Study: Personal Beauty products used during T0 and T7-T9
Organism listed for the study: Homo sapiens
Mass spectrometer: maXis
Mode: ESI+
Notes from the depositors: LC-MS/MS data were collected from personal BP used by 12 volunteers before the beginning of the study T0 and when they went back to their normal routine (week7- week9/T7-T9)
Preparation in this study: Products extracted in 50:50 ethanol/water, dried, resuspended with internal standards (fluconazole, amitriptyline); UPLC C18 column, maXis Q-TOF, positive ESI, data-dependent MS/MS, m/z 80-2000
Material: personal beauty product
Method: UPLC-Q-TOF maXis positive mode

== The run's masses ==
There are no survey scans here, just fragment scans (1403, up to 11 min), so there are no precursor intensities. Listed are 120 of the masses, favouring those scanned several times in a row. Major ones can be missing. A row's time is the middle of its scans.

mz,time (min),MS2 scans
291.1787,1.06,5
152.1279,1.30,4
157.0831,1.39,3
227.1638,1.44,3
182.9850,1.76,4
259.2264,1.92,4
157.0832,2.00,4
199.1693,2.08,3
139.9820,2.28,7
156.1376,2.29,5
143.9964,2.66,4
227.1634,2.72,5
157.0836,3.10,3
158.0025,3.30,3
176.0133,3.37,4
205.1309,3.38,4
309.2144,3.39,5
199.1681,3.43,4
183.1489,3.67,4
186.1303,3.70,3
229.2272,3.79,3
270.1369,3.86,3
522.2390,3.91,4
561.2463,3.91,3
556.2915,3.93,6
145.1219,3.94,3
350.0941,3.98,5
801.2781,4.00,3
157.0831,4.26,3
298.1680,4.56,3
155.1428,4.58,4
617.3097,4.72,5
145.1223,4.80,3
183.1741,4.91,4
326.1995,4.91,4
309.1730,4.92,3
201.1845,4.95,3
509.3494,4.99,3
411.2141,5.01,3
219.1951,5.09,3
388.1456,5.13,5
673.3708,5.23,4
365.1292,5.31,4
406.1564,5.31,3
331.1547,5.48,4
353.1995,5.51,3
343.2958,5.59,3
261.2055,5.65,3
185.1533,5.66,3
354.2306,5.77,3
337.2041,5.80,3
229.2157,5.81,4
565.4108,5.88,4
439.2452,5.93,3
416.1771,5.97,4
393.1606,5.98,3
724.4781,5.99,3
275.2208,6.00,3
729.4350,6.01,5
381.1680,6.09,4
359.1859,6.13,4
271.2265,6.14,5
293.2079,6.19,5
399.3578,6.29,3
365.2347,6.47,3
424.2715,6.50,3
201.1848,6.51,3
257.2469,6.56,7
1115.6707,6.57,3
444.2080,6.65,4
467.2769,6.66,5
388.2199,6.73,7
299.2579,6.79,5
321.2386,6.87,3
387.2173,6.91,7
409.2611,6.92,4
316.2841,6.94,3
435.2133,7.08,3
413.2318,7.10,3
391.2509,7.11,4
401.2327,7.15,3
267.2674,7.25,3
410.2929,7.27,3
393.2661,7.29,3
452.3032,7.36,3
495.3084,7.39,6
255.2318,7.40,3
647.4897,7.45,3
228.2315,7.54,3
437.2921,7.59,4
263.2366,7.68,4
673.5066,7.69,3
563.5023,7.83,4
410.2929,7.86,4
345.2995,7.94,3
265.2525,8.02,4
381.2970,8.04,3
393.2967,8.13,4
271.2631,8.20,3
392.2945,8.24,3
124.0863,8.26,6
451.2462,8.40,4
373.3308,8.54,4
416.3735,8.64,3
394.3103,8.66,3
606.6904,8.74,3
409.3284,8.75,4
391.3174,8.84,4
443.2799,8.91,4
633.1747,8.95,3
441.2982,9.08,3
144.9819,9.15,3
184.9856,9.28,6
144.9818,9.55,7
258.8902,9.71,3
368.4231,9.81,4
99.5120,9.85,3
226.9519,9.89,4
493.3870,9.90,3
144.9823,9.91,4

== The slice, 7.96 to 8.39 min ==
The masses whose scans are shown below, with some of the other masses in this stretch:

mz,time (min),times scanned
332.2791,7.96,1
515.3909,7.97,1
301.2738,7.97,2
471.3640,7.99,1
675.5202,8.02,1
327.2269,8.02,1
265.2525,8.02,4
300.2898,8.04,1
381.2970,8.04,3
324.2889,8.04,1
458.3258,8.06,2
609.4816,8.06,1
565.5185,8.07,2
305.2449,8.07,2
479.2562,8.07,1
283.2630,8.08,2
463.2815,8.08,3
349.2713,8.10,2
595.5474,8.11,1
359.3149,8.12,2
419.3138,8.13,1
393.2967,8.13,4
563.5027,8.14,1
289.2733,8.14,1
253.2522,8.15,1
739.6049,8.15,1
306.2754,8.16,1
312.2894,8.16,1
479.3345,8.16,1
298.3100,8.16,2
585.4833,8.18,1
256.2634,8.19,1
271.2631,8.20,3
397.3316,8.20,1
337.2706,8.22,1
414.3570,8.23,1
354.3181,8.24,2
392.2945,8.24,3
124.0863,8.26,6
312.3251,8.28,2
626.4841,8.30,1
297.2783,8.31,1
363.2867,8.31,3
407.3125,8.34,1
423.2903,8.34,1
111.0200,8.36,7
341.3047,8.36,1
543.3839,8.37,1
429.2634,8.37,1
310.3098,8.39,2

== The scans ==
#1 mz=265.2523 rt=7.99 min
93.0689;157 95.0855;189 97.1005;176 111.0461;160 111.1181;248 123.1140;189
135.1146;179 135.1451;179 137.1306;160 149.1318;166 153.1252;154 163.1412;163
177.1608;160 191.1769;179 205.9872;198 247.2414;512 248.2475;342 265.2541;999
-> The ion is C18H33O+.

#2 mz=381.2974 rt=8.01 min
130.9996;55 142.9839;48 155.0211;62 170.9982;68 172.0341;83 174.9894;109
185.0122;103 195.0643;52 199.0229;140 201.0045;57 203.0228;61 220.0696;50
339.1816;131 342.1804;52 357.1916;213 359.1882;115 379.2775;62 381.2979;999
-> The ion is C21H42NaO4+. Another ion of the same compound would help confirm this.

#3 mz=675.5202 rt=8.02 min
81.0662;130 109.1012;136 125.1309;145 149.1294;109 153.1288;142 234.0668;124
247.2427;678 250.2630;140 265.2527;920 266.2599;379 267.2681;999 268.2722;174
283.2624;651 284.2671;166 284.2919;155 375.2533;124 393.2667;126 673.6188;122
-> Small ions: 125.1309 C9H17+, 109.1012 C8H13+.

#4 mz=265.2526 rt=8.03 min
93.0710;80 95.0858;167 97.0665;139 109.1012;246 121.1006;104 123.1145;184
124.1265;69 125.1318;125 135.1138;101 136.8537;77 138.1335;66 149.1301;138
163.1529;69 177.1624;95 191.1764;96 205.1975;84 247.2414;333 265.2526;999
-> The ion is C18H33O+.

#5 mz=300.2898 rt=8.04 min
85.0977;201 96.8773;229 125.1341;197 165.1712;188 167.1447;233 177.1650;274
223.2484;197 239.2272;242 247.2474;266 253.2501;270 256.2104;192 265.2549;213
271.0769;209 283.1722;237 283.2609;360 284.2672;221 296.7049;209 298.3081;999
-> The ion is C18H38NO2+.

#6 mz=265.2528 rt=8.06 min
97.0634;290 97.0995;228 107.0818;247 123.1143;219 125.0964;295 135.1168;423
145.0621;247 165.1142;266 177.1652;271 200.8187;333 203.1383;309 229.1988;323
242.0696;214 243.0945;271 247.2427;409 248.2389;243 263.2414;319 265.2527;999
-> The ion is C18H33O+.

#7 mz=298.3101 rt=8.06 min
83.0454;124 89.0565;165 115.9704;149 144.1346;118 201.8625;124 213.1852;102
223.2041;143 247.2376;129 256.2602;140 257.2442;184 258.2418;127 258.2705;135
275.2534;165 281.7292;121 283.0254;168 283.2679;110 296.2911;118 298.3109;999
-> Tentative composition C19H40NO+. This scan alone may not settle the call. Some main peaks are unassigned, so the spectrum may be mixed.

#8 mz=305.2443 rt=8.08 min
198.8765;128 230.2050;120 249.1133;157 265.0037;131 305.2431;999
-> Tentative composition C18H34NaO2+. Another ion of the same compound would help confirm this.

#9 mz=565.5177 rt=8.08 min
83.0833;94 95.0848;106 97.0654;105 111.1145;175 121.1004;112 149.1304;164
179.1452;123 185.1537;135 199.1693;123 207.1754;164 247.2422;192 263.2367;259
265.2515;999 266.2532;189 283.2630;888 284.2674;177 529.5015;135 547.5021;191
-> The ion is C36H69O4+.
Assigned peaks: 529.5015 C36H65O2+ (2 H2O lost); 283.2630 C18H35O2+; 265.2515 C18H33O+; 263.2367 C18H31O+; 247.2422 C18H31+; 207.1754 C14H23O+; 199.1693 C12H23O2+; 185.1537 C11H21O2+; 121.1004 C9H13+; 97.0654 C6H9O+; 95.0848 C7H11+

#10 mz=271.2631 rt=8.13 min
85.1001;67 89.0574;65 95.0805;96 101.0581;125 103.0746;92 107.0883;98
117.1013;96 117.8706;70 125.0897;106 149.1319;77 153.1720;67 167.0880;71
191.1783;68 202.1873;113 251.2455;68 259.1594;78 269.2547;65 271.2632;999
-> Tentative composition C17H35O2+.

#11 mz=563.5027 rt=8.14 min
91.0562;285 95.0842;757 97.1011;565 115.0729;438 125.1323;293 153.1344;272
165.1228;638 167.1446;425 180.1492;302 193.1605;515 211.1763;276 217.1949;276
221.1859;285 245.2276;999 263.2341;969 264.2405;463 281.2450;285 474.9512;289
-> Tentative composition C36H67O4+. Some main peaks are unassigned, so the spectrum may be mixed.

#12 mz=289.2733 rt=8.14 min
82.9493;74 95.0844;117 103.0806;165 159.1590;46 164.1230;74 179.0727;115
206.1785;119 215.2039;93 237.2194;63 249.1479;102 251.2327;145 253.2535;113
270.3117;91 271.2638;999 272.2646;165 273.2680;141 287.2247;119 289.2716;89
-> Tentative composition C17H37O3+. Another ion of the same compound would help confirm this.
Assigned peaks: 289.2716 precursor; 271.2638 C17H35O2+ (H2O lost); 253.2535 C17H33O+ (2 H2O lost); 237.2194 C16H29O+; 95.0844 C7H11+

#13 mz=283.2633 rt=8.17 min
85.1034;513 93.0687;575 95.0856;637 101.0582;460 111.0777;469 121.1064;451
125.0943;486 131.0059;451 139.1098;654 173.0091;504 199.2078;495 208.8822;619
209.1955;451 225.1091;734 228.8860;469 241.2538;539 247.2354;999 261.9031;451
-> Tentative composition C18H35O2+. Some main peaks are unassigned, so the spectrum may be mixed.

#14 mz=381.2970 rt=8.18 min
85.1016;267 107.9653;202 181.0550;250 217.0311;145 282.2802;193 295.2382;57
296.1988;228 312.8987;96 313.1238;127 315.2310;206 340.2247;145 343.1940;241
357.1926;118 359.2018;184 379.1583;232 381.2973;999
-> The ion is C21H42NaO4+. Another ion of the same compound would help confirm this.

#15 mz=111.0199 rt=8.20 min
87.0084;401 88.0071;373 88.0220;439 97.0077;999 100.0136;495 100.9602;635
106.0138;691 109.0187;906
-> Tentative composition C2H8O3P+. This scan alone may not settle the call. Some main peaks are unassigned, so the spectrum may be mixed.

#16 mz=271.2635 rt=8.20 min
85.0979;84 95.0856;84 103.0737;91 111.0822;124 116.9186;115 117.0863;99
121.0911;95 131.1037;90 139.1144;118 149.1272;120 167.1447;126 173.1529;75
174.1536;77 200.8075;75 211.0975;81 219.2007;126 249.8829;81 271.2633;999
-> C17H35O2+; most likely C17H34O2 as [M+H]+. No structure assigned.

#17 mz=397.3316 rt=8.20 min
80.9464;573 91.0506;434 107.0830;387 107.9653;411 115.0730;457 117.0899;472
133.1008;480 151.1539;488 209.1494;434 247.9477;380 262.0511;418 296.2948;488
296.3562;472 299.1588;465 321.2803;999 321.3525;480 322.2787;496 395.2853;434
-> Tentative composition C24H45O4+. Another ion of the same compound would help confirm this. Some main peaks are unassigned, so the spectrum may be mixed.

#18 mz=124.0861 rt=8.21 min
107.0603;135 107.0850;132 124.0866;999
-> Tentative composition C6H10N3+. This scan alone may not settle the call.
Assigned peaks: 124.0866 precursor; 107.0603 C6H7N2+ (NH3 lost)
Ranked candidates for C6H9N3 [M+H]+: 11% benzene-1,2,4-triamine, Nc1ccc(N)c(N)c1; 8% benzene-1,3,5-triamine, Nc1cc(N)cc(N)c1; 81% other

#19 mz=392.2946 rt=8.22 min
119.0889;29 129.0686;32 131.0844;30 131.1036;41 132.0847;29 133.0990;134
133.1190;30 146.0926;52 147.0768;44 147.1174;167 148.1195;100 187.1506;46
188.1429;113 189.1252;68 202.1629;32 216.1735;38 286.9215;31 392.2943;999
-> Small ions: 147.1174 C11H15+.

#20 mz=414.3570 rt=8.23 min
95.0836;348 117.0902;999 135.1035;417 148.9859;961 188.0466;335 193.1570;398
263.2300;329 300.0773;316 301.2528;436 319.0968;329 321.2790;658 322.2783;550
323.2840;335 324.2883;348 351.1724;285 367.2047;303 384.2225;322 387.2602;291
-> Tentative composition C24H48NO4+. Some main peaks are unassigned, so the spectrum may be mixed.

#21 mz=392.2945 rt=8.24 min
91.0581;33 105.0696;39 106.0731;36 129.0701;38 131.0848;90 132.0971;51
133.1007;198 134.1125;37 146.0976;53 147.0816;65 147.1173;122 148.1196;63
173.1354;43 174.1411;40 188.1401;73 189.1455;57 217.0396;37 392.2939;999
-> Small ions: 147.1173 C11H15+, 129.0701 C10H9+, 105.0696 C8H9+.

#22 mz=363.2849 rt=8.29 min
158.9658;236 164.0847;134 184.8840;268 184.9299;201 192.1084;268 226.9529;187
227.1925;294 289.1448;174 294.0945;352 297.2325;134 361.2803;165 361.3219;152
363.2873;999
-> The ion is C21H40NaO3+. Another ion of the same compound would help confirm this. Some main peaks are unassigned, so the spectrum may be mixed.

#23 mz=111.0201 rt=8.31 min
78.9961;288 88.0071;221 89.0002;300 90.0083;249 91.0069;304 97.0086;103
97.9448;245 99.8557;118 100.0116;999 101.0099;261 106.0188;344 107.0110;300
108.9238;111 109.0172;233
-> Tentative composition C2H8O3P+. This scan alone may not settle the call. Some main peaks are unassigned, so the spectrum may be mixed.

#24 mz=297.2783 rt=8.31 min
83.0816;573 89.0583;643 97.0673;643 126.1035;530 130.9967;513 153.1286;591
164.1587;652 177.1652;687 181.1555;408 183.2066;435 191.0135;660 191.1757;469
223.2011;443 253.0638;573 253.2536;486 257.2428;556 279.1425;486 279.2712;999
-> Tentative composition C19H37O2+. Some main peaks are unassigned, so the spectrum may be mixed.

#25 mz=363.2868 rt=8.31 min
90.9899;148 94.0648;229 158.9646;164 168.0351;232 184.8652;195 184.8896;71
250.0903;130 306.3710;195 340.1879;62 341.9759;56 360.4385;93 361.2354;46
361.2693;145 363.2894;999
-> The ion is C21H40NaO3+. Another ion of the same compound would help confirm this. Some main peaks are unassigned, so the spectrum may be mixed.

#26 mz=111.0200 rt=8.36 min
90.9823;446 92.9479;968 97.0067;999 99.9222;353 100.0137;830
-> Tentative composition C2H8O3P+. This scan alone may not settle the call. Some main peaks are unassigned, so the spectrum may be mixed.

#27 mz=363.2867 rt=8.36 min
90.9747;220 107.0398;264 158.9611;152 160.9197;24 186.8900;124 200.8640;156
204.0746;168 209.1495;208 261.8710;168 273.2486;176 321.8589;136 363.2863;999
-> The ion is C21H40NaO3+. Another ion of the same compound would help confirm this. Some main peaks are unassigned, so the spectrum may be mixed.

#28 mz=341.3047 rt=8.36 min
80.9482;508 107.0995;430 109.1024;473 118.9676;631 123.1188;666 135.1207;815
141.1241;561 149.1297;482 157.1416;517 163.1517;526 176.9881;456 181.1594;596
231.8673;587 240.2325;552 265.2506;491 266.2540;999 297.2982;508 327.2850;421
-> The ion is C21H41O3+. This scan alone may not settle the call. Some main peaks are unassigned, so the spectrum may be mixed.

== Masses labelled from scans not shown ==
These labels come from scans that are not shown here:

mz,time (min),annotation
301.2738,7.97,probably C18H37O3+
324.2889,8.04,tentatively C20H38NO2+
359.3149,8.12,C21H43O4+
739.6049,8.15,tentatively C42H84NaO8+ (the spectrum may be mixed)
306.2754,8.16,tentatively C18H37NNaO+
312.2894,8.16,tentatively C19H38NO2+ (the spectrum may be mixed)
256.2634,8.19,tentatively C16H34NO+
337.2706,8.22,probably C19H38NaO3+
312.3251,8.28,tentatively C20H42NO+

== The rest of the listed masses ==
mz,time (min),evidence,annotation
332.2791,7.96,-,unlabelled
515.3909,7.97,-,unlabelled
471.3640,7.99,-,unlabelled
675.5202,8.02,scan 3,unlabelled
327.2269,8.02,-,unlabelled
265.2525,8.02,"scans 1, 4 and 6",probably C18H33O+
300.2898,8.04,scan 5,probably C18H38NO2+
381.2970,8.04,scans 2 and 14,probably C21H42NaO4+
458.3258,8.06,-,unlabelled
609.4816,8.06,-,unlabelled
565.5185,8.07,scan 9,C36H69O4+
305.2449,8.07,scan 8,tentatively C18H34NaO2+
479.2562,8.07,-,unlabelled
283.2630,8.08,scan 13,tentatively C18H35O2+ (the spectrum may be mixed)
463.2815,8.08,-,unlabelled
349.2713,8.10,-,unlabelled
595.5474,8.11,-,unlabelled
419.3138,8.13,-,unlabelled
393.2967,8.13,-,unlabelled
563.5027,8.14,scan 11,tentatively C36H67O4+ (the spectrum may be mixed)
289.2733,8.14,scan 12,tentatively C17H37O3+
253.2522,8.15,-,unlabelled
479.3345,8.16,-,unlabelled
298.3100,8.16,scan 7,tentatively C19H40NO+ (the spectrum may be mixed)
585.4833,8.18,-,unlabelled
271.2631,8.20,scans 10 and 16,probably C17H34O2 [M+H]+
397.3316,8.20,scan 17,tentatively C24H45O4+ (the spectrum may be mixed)
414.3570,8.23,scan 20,tentatively C24H48NO4+ (the spectrum may be mixed)
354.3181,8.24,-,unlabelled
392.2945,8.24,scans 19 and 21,unlabelled
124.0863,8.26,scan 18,tentatively C6H10N3+
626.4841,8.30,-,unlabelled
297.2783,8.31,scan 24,tentatively C19H37O2+ (the spectrum may be mixed)
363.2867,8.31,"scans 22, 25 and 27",probably C21H40NaO3+ (the spectrum may be mixed)
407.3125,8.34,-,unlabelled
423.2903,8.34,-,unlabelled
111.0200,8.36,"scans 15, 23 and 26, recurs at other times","tentatively C2H8O3P+ (the spectrum may be mixed) (perhaps background, or a peak's tail)"
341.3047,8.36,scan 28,probably C21H41O3+ (the spectrum may be mixed)
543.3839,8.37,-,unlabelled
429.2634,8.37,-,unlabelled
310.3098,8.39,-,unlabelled